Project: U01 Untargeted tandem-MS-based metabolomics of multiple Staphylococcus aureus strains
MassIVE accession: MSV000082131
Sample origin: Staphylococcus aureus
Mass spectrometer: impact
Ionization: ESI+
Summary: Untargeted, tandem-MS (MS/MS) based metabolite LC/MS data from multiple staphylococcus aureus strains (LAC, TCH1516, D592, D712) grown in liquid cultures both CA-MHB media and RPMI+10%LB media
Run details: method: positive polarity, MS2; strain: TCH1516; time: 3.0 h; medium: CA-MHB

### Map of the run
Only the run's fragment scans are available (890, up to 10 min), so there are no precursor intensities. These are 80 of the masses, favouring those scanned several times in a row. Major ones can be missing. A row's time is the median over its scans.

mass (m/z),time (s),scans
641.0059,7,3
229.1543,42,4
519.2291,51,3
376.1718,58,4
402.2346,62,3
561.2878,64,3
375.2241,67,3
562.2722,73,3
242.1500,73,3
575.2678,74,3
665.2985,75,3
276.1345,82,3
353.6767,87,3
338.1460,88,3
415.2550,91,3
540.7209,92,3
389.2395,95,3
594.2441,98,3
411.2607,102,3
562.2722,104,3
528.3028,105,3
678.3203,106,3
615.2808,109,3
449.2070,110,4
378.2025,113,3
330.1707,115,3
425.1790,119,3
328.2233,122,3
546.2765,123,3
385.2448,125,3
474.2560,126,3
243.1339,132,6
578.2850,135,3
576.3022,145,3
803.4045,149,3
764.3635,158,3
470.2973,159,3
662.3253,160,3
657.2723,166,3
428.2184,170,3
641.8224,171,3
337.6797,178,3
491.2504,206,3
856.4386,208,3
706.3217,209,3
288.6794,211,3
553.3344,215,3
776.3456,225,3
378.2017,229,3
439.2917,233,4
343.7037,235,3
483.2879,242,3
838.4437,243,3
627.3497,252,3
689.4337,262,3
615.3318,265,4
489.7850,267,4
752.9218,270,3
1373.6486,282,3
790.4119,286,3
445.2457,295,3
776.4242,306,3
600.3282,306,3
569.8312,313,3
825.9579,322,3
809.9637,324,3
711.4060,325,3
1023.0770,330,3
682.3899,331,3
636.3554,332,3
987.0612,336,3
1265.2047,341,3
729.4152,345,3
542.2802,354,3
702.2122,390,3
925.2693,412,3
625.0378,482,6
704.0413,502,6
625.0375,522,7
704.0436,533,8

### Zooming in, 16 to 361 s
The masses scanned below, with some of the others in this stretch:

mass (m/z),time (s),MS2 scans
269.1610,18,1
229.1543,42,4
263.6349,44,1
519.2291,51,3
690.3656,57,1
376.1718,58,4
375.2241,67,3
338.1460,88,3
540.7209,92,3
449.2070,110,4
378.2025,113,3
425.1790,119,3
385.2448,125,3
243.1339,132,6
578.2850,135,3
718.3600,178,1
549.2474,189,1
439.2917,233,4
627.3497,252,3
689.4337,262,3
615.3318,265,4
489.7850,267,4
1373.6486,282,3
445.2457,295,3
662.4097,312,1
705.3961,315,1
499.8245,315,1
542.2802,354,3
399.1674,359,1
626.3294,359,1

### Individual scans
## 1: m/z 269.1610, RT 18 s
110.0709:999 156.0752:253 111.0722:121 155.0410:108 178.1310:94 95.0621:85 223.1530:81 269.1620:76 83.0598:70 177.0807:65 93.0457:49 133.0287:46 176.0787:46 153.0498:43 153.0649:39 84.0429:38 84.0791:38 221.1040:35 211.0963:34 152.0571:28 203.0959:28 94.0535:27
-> Ion C12H21N4O3+, likely [M+H]+ of C12H20N4O3; structure open. Estimated probability 0.97. Likely class: Carboxylic acids and derivatives.
Ranked candidates for C12H20N4O3 [M+H]+: 2-(6-aminohexanoylamino)-3-(1H-imidazol-5-yl)propanoic acid, NCCCCCC(=O)NC(Cc1cnc[nH]1)C(=O)O (0.10); Histidinyl-Leucine, CC(C)CC(NC(=O)C(N)Cc1c[nH]cn1)C(=O)O (0.08); Histidinyl-Isoleucine, CCC(C)C(NC(=O)C(N)Cc1c[nH]cn1)C(=O)O (0.05); CC(C)CC(NC(=O)C(N)Cc1ncc[nH]1)C(=O)O (in silico) (0.03); none of these (0.74)

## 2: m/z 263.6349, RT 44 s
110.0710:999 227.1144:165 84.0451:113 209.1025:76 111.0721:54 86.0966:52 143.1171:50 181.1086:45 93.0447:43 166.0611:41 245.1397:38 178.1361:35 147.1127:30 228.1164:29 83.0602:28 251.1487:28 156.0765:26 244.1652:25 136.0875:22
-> No formula scored well. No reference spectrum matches.

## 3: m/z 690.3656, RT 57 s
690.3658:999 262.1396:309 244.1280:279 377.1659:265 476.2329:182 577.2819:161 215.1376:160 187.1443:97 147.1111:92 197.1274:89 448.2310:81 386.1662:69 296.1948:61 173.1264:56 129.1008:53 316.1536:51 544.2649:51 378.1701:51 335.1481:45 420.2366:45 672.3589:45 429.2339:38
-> Ion C29H52N7O12+, likely [M+H]+ of C29H51N7O12; structure open. Estimated probability 0.97. Likely class: Peptidomimetics.

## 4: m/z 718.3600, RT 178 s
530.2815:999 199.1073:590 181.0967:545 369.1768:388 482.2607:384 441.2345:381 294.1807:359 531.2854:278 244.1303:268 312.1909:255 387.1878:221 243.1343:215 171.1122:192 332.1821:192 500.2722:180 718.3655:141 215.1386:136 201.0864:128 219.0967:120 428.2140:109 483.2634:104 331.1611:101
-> Ion C30H52N7O13+, likely [M+H]+ of C30H51N7O13; structure open. Estimated probability 0.95. Likely class: Polypeptides.

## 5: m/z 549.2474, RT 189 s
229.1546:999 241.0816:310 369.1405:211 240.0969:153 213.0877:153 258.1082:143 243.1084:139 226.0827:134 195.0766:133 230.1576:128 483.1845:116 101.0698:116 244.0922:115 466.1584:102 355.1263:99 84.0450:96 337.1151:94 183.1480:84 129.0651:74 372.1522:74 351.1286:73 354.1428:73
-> Fragments with one fitting formula: 101.0698 C4H9N2O+, 84.0450 C4H6NO+. No formula scored well. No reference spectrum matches.

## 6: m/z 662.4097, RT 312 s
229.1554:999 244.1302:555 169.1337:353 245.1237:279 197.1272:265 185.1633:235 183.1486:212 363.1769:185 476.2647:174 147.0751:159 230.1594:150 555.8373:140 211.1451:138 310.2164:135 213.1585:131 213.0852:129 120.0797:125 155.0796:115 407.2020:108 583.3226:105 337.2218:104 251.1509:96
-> Fragments with one fitting formula: 169.1337 C9H17N2O+, 147.0751 C5H11N2O3+. No formula scored well. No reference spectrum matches.

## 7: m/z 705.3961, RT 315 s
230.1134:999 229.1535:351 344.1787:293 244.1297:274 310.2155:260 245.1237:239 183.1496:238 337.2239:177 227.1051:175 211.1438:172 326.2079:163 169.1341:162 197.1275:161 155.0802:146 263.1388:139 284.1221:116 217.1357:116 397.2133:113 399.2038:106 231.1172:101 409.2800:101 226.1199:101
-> Fragments with one fitting formula: 169.1341 C9H17N2O+. No formula scored well. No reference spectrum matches.

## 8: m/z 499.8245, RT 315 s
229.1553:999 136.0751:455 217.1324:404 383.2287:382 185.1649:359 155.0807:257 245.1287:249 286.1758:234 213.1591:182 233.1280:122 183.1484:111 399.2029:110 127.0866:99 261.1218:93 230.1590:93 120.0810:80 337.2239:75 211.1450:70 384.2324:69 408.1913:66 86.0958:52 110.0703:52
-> Fragments with one fitting formula: 120.0810 C8H10N+, 86.0958 C5H12N+. No formula scored well. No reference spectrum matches.

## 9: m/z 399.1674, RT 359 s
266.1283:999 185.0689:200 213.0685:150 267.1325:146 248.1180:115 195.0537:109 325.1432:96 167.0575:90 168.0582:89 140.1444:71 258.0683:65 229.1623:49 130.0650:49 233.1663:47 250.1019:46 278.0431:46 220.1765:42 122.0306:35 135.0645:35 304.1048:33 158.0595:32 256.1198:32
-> Ion C20H23N4O5+, likely [M+H]+ of C20H22N4O5; structure open. Estimated probability 0.93.
Ranked candidates for C20H22N4O5 [M+H]+: CC(C)C(NC(=O)c1cc2c(cn1)[nH]c1ccccc12)C(=O)NC(CO)C(=O)O (in silico) (0.20); none of these (0.80)

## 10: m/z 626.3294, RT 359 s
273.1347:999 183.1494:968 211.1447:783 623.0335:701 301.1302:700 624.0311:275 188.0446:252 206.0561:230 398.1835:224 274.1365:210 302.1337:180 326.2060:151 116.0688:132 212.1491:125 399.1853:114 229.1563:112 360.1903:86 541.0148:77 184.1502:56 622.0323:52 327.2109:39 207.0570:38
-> Ion C31H44N7O7+, likely [M+H]+ of C31H43N7O7; structure open. Estimated probability 0.92.

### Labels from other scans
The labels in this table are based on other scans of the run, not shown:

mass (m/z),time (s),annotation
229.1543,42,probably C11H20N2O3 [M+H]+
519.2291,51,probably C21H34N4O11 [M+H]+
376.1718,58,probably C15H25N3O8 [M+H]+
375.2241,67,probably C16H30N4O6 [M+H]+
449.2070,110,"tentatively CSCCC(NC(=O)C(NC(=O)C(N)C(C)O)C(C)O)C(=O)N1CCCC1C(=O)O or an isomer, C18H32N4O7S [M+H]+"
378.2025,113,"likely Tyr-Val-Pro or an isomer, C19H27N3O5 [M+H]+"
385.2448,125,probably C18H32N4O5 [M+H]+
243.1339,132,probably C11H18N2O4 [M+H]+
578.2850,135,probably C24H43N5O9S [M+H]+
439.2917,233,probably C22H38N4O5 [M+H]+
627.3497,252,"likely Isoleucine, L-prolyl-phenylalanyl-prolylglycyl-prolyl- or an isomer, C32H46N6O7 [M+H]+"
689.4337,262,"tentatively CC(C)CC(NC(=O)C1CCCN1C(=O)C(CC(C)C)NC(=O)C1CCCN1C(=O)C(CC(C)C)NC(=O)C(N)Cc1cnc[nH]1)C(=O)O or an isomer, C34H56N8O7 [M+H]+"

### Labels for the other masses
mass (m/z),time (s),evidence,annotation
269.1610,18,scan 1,probably C12H20N4O3 [M+H]+
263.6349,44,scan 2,no label
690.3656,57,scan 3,probably C29H51N7O12 [M+H]+
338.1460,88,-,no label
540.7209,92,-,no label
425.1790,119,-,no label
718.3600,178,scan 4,probably C30H51N7O13 [M+H]+
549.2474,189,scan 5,no label
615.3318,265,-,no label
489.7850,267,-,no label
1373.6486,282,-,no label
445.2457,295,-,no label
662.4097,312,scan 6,no label
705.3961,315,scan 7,no label
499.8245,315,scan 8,no label
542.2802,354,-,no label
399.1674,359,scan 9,probably C20H22N4O5 [M+H]+
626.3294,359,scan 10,probably C31H43N7O7 [M+H]+